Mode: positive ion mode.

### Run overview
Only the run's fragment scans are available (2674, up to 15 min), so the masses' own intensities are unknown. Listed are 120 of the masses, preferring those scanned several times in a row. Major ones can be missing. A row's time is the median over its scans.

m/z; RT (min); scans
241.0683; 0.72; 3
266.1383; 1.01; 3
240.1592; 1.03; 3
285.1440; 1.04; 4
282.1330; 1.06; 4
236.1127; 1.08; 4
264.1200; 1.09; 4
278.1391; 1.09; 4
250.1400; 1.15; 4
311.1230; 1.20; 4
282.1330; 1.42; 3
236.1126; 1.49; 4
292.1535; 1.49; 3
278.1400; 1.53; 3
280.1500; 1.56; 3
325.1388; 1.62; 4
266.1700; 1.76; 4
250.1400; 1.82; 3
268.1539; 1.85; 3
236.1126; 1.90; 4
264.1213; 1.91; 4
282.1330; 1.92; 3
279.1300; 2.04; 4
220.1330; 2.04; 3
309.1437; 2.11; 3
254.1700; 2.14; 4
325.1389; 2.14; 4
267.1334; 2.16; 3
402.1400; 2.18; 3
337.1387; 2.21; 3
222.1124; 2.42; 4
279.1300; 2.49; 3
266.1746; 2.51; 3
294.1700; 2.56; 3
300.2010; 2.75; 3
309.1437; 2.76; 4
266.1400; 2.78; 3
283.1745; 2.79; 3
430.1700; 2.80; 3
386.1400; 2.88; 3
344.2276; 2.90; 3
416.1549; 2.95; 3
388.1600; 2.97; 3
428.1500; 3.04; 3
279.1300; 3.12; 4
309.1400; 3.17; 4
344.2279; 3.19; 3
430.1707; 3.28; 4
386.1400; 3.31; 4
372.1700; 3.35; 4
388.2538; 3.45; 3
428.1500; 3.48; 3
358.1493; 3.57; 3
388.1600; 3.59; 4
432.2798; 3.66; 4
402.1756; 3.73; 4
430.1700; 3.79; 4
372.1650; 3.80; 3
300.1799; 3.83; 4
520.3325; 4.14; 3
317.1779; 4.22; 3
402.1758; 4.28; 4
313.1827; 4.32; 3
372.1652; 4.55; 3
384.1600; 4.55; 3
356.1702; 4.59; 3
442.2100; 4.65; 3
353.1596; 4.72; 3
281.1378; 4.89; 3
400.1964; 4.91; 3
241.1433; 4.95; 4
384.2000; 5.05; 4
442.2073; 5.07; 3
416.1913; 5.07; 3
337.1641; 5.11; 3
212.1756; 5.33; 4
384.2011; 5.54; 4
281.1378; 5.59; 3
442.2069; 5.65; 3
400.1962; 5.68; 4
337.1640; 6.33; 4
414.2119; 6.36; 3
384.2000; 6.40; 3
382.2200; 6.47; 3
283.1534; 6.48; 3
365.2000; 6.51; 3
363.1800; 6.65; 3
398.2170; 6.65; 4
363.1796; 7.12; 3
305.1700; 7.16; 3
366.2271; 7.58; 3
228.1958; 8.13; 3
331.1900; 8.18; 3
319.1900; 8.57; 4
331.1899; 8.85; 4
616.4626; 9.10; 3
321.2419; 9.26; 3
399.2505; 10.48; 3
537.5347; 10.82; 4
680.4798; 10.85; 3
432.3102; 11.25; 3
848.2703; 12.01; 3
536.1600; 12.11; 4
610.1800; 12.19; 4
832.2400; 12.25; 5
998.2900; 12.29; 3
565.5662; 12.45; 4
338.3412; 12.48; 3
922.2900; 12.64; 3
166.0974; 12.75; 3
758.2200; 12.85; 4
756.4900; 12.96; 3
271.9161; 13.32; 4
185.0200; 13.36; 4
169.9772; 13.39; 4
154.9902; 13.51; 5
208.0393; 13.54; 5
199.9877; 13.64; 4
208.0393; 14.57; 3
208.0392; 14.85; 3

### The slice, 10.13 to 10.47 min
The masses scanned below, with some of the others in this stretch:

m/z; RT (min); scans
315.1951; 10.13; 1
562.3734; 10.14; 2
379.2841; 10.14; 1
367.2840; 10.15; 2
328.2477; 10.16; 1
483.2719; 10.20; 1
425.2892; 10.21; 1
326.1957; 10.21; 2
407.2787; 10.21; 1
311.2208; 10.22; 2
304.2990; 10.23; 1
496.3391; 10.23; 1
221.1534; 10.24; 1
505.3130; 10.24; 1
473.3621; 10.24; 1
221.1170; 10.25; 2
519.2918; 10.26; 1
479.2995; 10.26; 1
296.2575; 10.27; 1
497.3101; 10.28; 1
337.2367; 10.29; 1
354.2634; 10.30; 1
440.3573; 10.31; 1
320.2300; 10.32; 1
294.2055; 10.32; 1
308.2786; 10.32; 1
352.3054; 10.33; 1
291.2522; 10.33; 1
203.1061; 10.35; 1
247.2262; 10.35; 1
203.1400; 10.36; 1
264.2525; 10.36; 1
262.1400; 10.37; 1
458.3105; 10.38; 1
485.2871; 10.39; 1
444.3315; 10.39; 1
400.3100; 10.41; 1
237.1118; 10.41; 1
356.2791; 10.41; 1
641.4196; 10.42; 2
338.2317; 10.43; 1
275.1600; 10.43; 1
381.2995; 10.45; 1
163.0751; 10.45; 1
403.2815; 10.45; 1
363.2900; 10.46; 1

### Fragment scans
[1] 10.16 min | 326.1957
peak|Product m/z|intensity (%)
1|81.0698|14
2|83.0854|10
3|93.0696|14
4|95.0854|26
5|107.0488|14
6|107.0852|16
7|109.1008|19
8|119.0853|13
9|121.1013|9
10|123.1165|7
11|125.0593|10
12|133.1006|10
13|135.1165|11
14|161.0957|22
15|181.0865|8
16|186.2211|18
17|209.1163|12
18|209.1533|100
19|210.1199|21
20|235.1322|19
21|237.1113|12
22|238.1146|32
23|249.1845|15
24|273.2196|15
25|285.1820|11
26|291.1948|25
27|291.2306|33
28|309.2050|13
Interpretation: Ion formula probably C17H28NO5+. A better scan would help confirm this. (p = 0.83).
Fragment ions: 81.0698: C6H9+; 83.0854: C6H11+; 93.0696: C7H9+; 95.0854: C7H11+; 107.0488: C7H7O+; 107.0852: C8H11+; 109.1008: C8H13+; 119.0853: C9H11+; 123.1165: C9H15+; 125.0593: C7H9O2+; 135.1165: C10H15+; 161.0957: C11H13O+; 181.0865: C10H13O3+; 209.1163: C12H17O3+; 209.1533: C13H21O2+; 235.1322: C14H19O3+ (C3H9NO2 lost); 237.1113: C13H17O4+ (C4H11NO lost); 249.1845: C16H25O2+ (CH3NO3 lost)

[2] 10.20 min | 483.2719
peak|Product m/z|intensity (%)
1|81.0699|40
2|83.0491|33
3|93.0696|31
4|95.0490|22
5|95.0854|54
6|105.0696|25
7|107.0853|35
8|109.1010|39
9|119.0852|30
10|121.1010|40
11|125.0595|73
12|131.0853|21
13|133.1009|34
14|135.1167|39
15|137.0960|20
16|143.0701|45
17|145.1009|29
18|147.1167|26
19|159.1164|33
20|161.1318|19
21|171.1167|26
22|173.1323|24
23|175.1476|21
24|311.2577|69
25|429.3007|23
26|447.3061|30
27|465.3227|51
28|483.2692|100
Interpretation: Likely the lipid LPG 16:1 (C22H43O9P, [M+H]+). A better scan would help confirm this. (p = 0.83).
Fragment ions: 81.0699: C6H9+; 83.0491: C5H7O+; 93.0696: C7H9+; 95.0490: C6H7O+; 95.0854: C7H11+; 105.0696: C8H9+; 107.0853: C8H11+; 109.1010: C8H13+; 119.0852: C9H11+; 125.0595: C7H9O2+; 131.0853: C10H11+; 135.1167: C10H15+; 137.0960: C9H13O+; 143.0701: C7H11O3+; 147.1167: C11H15+; 159.1164: C12H15+; 161.1318: C12H17+; 171.1167: C13H15+; 173.1323: C13H17+; 175.1476: C13H19+; 311.2577: C19H35O3+; 483.2692: C22H44O9P+ (precursor)

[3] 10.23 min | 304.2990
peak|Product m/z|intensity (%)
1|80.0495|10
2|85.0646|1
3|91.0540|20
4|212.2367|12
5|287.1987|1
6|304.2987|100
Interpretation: Ion formula C21H38N+; adduct and structure open. (p = 1.00).
Fragment ions: 80.0495: C5H6N+; 91.0540: C7H7+; 212.2367: C14H30N+ (C7H8 lost); 304.2987: C21H38N+ (precursor)

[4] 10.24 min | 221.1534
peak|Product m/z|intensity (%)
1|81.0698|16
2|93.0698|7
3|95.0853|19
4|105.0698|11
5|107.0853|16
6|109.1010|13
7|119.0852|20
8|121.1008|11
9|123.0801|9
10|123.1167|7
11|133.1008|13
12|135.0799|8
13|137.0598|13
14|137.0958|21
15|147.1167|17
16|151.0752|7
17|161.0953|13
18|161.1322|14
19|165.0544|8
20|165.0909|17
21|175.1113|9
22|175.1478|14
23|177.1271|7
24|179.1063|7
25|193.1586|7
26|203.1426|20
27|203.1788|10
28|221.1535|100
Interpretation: Ion formula C14H21O2+; adduct and structure open. (p = 1.00).
Fragment ions: 81.0698: C6H9+; 93.0698: C7H9+; 95.0853: C7H11+; 105.0698: C8H9+; 107.0853: C8H11+; 109.1010: C8H13+; 119.0852: C9H11+; 123.0801: C8H11O+ (C6H10O lost); 123.1167: C9H15+ (C5H6O2 lost); 135.0799: C9H11O+ (C5H10O lost); 137.0598: C8H9O2+ (C6H12 lost); 137.0958: C9H13O+ (C5H8O lost); 147.1167: C11H15+ (C3H6O2 lost); 151.0752: C9H11O2+ (C5H10 lost); 161.0953: C11H13O+ (C3H8O lost); 161.1322: C12H17+ (C2H4O2 lost); 165.0909: C10H13O2+ (C4H8 lost); 175.1113: C12H15O+ (C2H6O lost); 175.1478: C13H19+ (CH2O2 lost); 177.1271: C12H17O+ (C2H4O lost); 179.1063: C11H15O2+ (C3H6 lost); 193.1586: C13H21O+ (CO lost); 203.1426: C14H19O+ (H2O lost); 221.1535: C14H21O2+ (precursor)

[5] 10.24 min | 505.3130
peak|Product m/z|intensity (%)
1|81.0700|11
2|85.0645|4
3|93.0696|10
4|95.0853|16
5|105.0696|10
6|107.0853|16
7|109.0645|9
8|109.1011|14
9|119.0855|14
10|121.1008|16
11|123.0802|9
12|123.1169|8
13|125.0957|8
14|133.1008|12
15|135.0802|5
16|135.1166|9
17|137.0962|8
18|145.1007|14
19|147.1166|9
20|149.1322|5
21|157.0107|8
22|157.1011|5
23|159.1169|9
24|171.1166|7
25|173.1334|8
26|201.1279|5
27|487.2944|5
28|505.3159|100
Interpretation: Fragments with one fitting formula: 171.1166 C13H15+, 159.1169 C12H15+, 157.1011 C12H13+, 149.1322 C11H17+, 147.1166 C11H15+, 137.0962 C9H13O+, 135.1166 C10H15+, 135.0802 C9H11O+, 125.0957 C8H13O+, 123.1169 C9H15+, 123.0802 C8H11O+, 119.0855 C9H11+, 109.1011 C8H13+, 109.0645 C7H9O+, 107.0853 C8H11+, 105.0696 C8H9+, 95.0853 C7H11+, 93.0696 C7H9+, 85.0645 C5H9O+, 81.0700 C6H9+. Formula candidates: C27H46NaO7+ 0.14; C33H45O2S+ 0.11. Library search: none.

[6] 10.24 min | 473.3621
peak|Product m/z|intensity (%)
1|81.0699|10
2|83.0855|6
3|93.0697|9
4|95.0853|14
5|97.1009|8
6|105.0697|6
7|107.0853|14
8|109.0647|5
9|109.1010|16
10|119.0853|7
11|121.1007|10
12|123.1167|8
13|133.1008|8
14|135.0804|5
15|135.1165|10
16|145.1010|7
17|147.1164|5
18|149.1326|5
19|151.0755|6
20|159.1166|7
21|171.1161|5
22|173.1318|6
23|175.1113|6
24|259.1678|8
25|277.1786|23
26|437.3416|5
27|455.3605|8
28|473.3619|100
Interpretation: Ion formula C30H49O4+; adduct and structure open. (p = 1.00).
Fragment ions: 81.0699: C6H9+; 83.0855: C6H11+; 93.0697: C7H9+; 95.0853: C7H11+; 97.1009: C7H13+; 105.0697: C8H9+; 107.0853: C8H11+; 109.0647: C7H9O+; 109.1010: C8H13+; 119.0853: C9H11+; 123.1167: C9H15+; 135.0804: C9H11O+; 135.1165: C10H15+; 147.1164: C11H15+; 149.1326: C11H17+; 151.0755: C9H11O2+; 159.1166: C12H15+; 171.1161: C13H15+; 173.1318: C13H17+; 175.1113: C12H15O+; 259.1678: C17H23O2+; 277.1786: C17H25O3+; 437.3416: C30H45O2+ (2 H2O lost); 473.3619: C30H49O4+ (precursor)

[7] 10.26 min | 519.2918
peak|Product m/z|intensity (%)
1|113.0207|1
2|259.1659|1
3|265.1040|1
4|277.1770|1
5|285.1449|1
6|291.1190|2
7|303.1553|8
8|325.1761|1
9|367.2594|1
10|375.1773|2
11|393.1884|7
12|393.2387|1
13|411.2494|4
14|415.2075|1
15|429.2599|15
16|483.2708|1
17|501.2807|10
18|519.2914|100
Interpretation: C27H44NaO8+; most likely C27H44O8 as [M+Na]+. No structure assigned. (p = 0.98).
Fragment ions: 259.1659: C15H24NaO2+; 265.1040: C12H18NaO5+; 285.1449: C16H22NaO3+; 291.1190: C14H20NaO5+; 303.1553: C16H24NaO4+; 325.1761: C19H26NaO3+; 367.2594: C23H36NaO2+; 375.1773: C19H28NaO6+; 393.1884: C19H30NaO7+; 411.2494: C24H36NaO4+; 415.2075: C22H32NaO6+; 429.2599: C24H38NaO5+ (C3H6O3 lost); 501.2807: C27H42NaO7+ (H2O lost); 519.2914: C27H44NaO8+ (precursor)

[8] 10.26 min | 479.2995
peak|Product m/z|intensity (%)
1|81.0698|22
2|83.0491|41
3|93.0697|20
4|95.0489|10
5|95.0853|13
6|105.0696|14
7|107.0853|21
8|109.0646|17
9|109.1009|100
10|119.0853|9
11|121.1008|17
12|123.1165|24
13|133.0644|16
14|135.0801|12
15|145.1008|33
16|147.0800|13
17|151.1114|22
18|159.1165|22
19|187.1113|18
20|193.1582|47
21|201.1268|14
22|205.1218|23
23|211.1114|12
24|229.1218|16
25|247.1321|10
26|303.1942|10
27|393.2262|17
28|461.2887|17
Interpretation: Ion formula C27H43O7+; adduct and structure open. (p = 1.00).
Fragment ions: 81.0698: C6H9+; 83.0491: C5H7O+; 93.0697: C7H9+; 95.0489: C6H7O+; 95.0853: C7H11+; 105.0696: C8H9+; 107.0853: C8H11+; 109.0646: C7H9O+; 109.1009: C8H13+; 119.0853: C9H11+; 123.1165: C9H15+; 133.0644: C9H9O+; 135.0801: C9H11O+; 147.0800: C10H11O+; 151.1114: C10H15O+; 159.1165: C12H15+; 187.1113: C13H15O+; 193.1582: C13H21O+; 201.1268: C14H17O+; 205.1218: C13H17O2+; 211.1114: C15H15O+; 229.1218: C15H17O2+; 247.1321: C15H19O3+; 303.1942: C19H27O3+; 393.2262: C22H33O6+ (C5H10O lost); 461.2887: C27H41O6+ (H2O lost)

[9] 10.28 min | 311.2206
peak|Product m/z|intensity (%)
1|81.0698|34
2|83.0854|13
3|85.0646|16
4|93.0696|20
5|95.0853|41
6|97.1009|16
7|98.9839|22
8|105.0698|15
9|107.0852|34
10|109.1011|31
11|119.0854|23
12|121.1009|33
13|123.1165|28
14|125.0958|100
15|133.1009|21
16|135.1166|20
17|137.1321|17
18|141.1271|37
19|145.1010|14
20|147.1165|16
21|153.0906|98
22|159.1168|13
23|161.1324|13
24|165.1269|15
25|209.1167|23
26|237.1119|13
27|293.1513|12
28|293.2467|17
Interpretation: Ion formula probably C18H31O4+. (p = 0.84).
Fragment ions: 81.0698: C6H9+; 83.0854: C6H11+; 85.0646: C5H9O+; 93.0696: C7H9+; 95.0853: C7H11+; 97.1009: C7H13+; 105.0698: C8H9+; 107.0852: C8H11+; 109.1011: C8H13+; 119.0854: C9H11+; 123.1165: C9H15+; 125.0958: C8H13O+; 135.1166: C10H15+; 137.1321: C10H17+; 141.1271: C9H17O+; 147.1165: C11H15+; 153.0906: C9H13O2+; 159.1168: C12H15+; 161.1324: C12H17+; 165.1269: C11H17O+; 209.1167: C12H17O3+

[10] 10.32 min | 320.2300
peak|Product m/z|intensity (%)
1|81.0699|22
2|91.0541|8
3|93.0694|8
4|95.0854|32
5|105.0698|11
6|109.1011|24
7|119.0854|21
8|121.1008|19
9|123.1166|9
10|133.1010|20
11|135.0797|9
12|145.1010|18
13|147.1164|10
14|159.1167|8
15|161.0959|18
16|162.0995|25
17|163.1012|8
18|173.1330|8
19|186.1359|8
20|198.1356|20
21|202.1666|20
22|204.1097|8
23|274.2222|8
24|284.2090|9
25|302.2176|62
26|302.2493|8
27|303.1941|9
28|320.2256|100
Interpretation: Ion formula C20H31O3+; adduct and structure open. The selected precursor is its M+1 isotope peak. (p = 0.96)

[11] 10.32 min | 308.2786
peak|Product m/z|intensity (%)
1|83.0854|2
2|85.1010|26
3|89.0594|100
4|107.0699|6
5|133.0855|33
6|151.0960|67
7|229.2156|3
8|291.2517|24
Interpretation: Tentatively 2-[2-(2-decoxyethoxy)ethoxy]ethanol, CCCCCCCCCCOCCOCCOCCO or a related isomer (C16H34O4, [M+NH4]+). (p = 0.56). Likely class: Organooxygen compounds.
Fragment ions: 85.1010: C6H13+; 107.0699: C4H11O3+; 151.0960: C6H15O4+; 291.2517: C16H35O4+ (NH3 lost)

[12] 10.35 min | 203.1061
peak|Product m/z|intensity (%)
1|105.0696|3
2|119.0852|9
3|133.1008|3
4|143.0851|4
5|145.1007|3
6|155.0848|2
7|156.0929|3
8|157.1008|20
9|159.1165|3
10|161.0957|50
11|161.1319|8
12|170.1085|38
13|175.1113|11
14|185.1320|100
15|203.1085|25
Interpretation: Ion formula C13H15O2+; adduct and structure open.

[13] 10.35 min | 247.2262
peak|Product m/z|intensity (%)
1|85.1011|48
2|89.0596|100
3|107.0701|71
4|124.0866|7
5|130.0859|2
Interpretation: Tentatively 2-(2-decoxyethoxy)ethanol, CCCCCCCCCCOCCOCCO or a related isomer (C14H30O3, [M+H]+). (p = 0.61). Likely class: Organooxygen compounds.
Fragment ions: 85.1011: C6H13+; 107.0701: C4H11O3+

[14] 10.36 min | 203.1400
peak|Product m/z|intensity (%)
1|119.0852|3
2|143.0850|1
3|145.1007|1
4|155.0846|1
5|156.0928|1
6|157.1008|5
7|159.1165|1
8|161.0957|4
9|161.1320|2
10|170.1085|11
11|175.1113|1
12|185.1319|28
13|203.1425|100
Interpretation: C14H19O+; most likely C14H18O as [M+H]+. No structure assigned. (p = 0.73).
Fragment ions: 119.0852: C9H11+ (C5H8O lost); 157.1008: C12H13+ (C2H6O lost); 161.0957: C11H13O+ (C3H6 lost); 161.1320: C12H17+ (C2H2O lost); 170.1085: C13H14+•; 185.1319: C14H17+ (H2O lost); 203.1425: C14H19O+ (precursor)

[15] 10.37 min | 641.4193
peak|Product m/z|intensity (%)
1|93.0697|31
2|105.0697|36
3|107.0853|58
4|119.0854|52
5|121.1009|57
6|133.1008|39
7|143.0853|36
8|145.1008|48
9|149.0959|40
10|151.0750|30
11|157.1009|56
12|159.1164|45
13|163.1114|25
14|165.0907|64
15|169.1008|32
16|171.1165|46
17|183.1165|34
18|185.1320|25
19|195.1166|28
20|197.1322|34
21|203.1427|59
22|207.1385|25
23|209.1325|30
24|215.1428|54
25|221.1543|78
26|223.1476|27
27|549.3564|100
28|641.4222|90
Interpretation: Ion formula C42H57O5+; adduct and structure open. (p = 0.95). Likely class: Prenol lipids.
Fragment ions: 93.0697: C7H9+; 105.0697: C8H9+; 107.0853: C8H11+; 119.0854: C9H11+; 143.0853: C11H11+; 149.0959: C10H13O+; 151.0750: C9H11O2+; 157.1009: C12H13+; 159.1164: C12H15+; 163.1114: C11H15O+; 165.0907: C10H13O2+; 169.1008: C13H13+; 171.1165: C13H15+; 183.1165: C14H15+; 185.1320: C14H17+; 195.1166: C15H15+; 197.1322: C15H17+; 203.1427: C14H19O+; 207.1385: C13H19O2+; 209.1325: C16H17+; 215.1428: C15H19O+; 223.1476: C17H19+; 549.3564: C35H49O5+ (C7H8 lost); 641.4222: C42H57O5+ (precursor)
Chance of each structure for C42H58O6 [M+H-H2O]+: Fucoxanthin, CC(=O)OC1CC(C)(C)C(=C=CC(C)=CC=CC(C)=CC=CC=C(C)C=CC=C(C)C(=O)CC23OC2(C)CC(O)CC3(C)C)C(C)(O)C1 (0.23); something else (0.77)

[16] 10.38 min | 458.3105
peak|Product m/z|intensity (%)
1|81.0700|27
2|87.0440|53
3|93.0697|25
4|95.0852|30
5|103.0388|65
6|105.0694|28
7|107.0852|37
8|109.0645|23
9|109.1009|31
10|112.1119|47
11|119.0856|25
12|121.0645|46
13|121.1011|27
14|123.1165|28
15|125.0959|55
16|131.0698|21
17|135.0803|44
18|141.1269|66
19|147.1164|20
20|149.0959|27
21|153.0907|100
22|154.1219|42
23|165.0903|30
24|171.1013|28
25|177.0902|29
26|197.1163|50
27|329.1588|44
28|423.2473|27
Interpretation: Ion formula probably C24H44NO7+. A better scan would help confirm this. (p = 0.71).
Fragment ions: 81.0700: C6H9+; 87.0440: C4H7O2+; 93.0697: C7H9+; 95.0852: C7H11+; 103.0388: C4H7O3+; 105.0694: C8H9+; 107.0852: C8H11+; 109.0645: C7H9O+; 109.1009: C8H13+; 119.0856: C9H11+; 121.0645: C8H9O+; 123.1165: C9H15+; 125.0959: C8H13O+; 131.0698: C6H11O3+; 135.0803: C9H11O+; 141.1269: C9H17O+; 147.1164: C11H15+; 149.0959: C10H13O+; 153.0907: C9H13O2+; 154.1219: C9H16NO+; 165.0903: C10H13O2+; 171.1013: C9H15O3+; 177.0902: C11H13O2+; 197.1163: C11H17O3+; 329.1588: C16H25O7+

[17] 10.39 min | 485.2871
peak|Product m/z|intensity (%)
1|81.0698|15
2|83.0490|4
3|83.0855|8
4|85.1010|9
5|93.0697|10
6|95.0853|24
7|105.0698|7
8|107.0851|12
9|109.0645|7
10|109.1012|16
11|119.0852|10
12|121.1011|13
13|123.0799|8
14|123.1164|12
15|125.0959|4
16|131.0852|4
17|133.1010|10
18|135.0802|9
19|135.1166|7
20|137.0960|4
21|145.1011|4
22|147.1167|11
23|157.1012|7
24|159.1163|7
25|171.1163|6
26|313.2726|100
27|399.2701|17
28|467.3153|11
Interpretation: Likely the lipid LPG 16:0 (C22H45O9P, [M+H]+). (p = 0.83).
Fragment ions: 81.0698: C6H9+; 83.0855: C6H11+; 85.1010: C6H13+; 93.0697: C7H9+; 95.0853: C7H11+; 105.0698: C8H9+; 107.0851: C8H11+; 109.0645: C7H9O+; 109.1012: C8H13+; 119.0852: C9H11+; 123.0799: C8H11O+; 123.1164: C9H15+; 125.0959: C8H13O+; 135.0802: C9H11O+; 135.1166: C10H15+; 147.1167: C11H15+; 157.1012: C12H13+; 159.1163: C12H15+; 171.1163: C13H15+; 313.2726: C19H37O3+

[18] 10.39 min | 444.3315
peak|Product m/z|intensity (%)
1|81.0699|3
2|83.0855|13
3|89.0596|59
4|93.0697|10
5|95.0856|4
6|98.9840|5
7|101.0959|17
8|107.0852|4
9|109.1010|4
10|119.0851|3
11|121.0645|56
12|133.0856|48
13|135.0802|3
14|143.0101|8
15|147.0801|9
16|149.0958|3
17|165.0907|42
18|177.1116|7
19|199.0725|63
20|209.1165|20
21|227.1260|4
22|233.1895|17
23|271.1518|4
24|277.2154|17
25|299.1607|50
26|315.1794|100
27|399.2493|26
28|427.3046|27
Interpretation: Tentatively CC(C)(C)CC(C)(C)c1ccc(OCCOCCOCCOCCOCCO)cc1 or a related isomer (C24H42O6, [M+NH4]+). (p = 0.52).
Fragment ions: 83.0855: C6H11+; 93.0697: C7H9+; 101.0959: C6H13O+; 109.1010: C8H13+; 121.0645: C8H9O+; 147.0801: C10H11O+; 165.0907: C10H13O2+; 209.1165: C12H17O3+; 233.1895: C16H25O+; 315.1794: C16H27O6+; 427.3046: C24H43O6+ (NH3 lost)
Chance of each structure for C24H42O6 [M+NH4]+: CC(C)(C)CC(C)(C)c1ccc(OCCOCCOCCOCCOCCO)cc1 (0.35); something else (0.65)

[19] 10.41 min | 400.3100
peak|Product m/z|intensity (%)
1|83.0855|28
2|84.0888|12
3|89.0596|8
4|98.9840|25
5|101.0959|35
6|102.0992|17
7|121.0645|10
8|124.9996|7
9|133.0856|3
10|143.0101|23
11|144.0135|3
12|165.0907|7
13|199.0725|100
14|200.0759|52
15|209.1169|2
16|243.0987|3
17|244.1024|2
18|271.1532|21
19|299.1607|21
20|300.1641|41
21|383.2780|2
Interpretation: Fragments with one fitting formula: 121.0645 C8H9O+, 101.0959 C6H13O+, 89.0596 C4H9O2+, 83.0855 C6H11+. No formula scored well. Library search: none.

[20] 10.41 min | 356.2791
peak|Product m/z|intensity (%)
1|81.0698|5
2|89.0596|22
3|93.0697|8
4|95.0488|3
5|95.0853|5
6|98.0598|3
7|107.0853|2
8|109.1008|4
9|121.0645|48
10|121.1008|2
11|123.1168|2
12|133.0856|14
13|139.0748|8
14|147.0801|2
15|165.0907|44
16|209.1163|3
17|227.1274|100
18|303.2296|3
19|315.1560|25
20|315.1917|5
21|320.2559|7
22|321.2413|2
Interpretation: [M+NH4]+ of C20H34O4; best candidate, uncertain: CC(C)(C)CC(C)(C)c1ccc(OCCOCCOCCO)cc1. (p = 0.61).
Fragment ions: 81.0698: C6H9+; 93.0697: C7H9+; 95.0853: C7H11+; 121.0645: C8H9O+; 139.0748: C8H11O2+; 165.0907: C10H13O2+; 227.1274: C12H19O4+
Chance of each structure for C20H34O4 [M+NH4]+: CC(C)(C)CC(C)(C)c1ccc(OCCOCCOCCO)cc1 (0.61); CCCCCC(C)(C)c1ccc(OCCOCCOCCO)cc1 (0.06); something else (0.33)

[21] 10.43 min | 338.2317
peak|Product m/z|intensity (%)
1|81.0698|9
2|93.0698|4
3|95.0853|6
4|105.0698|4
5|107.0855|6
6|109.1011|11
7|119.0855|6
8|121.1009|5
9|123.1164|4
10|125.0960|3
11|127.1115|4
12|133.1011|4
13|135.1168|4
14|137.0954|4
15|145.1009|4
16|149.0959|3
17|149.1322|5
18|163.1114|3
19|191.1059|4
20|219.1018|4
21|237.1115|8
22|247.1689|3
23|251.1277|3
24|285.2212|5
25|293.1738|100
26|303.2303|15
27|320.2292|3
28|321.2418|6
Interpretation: Ion formula probably C19H32NO4+. A better scan would help confirm this. (p = 0.84).
Fragment ions: 81.0698: C6H9+; 93.0698: C7H9+; 95.0853: C7H11+; 107.0855: C8H11+; 109.1011: C8H13+; 119.0855: C9H11+; 135.1168: C10H15+; 137.0954: C9H13O+; 149.1322: C11H17+; 237.1115: C13H17O4+; 293.1738: C17H25O4+ (C2H7N lost)

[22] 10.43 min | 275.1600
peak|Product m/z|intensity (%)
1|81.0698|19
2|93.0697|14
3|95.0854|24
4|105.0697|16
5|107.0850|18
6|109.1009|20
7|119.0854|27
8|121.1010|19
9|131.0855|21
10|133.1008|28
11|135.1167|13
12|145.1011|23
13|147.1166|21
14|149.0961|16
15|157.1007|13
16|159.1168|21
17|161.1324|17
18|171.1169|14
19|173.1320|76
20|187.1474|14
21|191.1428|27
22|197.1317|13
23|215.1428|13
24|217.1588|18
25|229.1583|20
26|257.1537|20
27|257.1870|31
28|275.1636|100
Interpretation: Fragments with one fitting formula: 161.1324 C12H17+, 149.0961 C10H13O+, 147.1166 C11H15+, 135.1167 C10H15+, 119.0854 C9H11+, 109.1009 C8H13+, 107.0850 C8H11+, 105.0697 C8H9+, 95.0854 C7H11+, 93.0697 C7H9+, 81.0698 C6H9+. No formula scored well. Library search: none.

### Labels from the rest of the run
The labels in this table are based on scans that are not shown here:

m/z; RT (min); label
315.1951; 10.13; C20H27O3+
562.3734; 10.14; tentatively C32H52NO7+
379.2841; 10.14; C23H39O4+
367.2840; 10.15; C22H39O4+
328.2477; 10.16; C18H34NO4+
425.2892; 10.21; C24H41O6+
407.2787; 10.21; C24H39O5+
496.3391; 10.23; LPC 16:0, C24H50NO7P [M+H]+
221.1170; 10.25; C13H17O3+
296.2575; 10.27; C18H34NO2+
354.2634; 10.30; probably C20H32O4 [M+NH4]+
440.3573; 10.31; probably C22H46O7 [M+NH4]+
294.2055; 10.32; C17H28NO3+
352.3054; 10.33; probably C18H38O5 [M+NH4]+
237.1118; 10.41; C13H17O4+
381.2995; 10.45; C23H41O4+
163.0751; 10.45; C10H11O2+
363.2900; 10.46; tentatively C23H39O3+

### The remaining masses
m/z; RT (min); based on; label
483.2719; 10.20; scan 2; likely LPG 16:1, C22H43O9P [M+H]+
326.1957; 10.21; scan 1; tentatively C17H28NO5+
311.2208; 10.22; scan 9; tentatively C18H31O4+
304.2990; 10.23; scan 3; C21H38N+
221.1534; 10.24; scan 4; C14H21O2+
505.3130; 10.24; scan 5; unknown
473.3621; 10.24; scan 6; C30H49O4+
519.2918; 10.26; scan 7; probably C27H44O8 [M+Na]+
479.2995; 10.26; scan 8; C27H43O7+
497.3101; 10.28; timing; probably [M+H]+ of the molecule that gives 519.2918 (C27H44O8)
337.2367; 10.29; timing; probably [M+H]+ of the molecule that gives 354.2634 (C20H32O4)
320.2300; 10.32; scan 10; perhaps an isotope peak of C20H31O3+
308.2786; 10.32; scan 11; tentatively 2-[2-(2-decoxyethoxy)ethoxy]ethanol or an isomer, C16H34O4 [M+NH4]+, usually a lab contaminant
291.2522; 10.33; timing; probably [M+H]+ of the molecule that gives 308.2786 (tentatively 2-[2-(2-decoxyethoxy)ethoxy]ethanol or an isomer), usually a lab contaminant
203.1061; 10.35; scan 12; probably C13H15O2+
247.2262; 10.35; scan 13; tentatively 2-(2-decoxyethoxy)ethanol or an isomer, C14H30O3 [M+H]+, usually a lab contaminant
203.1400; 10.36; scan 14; probably C14H18O [M+H]+
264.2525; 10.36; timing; probably [M+NH4]+ of the molecule that gives 247.2262 (tentatively 2-(2-decoxyethoxy)ethanol or an isomer), usually a lab contaminant
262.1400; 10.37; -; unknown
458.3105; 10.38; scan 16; tentatively C24H44NO7+
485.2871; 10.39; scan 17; likely LPG 16:0, C22H45O9P [M+H]+
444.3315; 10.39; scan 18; tentatively CC(C)(C)CC(C)(C)c1ccc(OCCOCCOCCOCCOCCO)cc1 or an isomer, C24H42O6 [M+NH4]+, usually a lab contaminant
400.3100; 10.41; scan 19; unknown
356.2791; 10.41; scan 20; tentatively CC(C)(C)CC(C)(C)c1ccc(OCCOCCOCCO)cc1, C20H34O4 [M+NH4]+, usually a lab contaminant
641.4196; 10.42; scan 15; C42H57O5+
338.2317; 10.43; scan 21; tentatively C19H32NO4+
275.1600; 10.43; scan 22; unknown
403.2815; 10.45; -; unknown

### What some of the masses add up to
- At 10.26 min, 2 masses probably come from one molecule, C27H44O8: 519.2918 [M+Na]+ and 497.3101 [M+H]+.
- At 10.30 min, 2 masses probably come from one molecule, C20H32O4: 354.2634 [M+NH4]+ and 337.2367 [M+H]+.
- At 10.32 min, 2 masses probably come from one molecule, tentatively 2-[2-(2-decoxyethoxy)ethoxy]ethanol or an isomer (C16H34O4), usually a lab contaminant: 308.2786 [M+NH4]+ and 291.2522 [M+H]+.
- At 10.35 min, 2 masses probably come from one molecule, tentatively 2-(2-decoxyethoxy)ethanol or an isomer (C14H30O3), usually a lab contaminant: 247.2262 [M+H]+ and 264.2525 [M+NH4]+.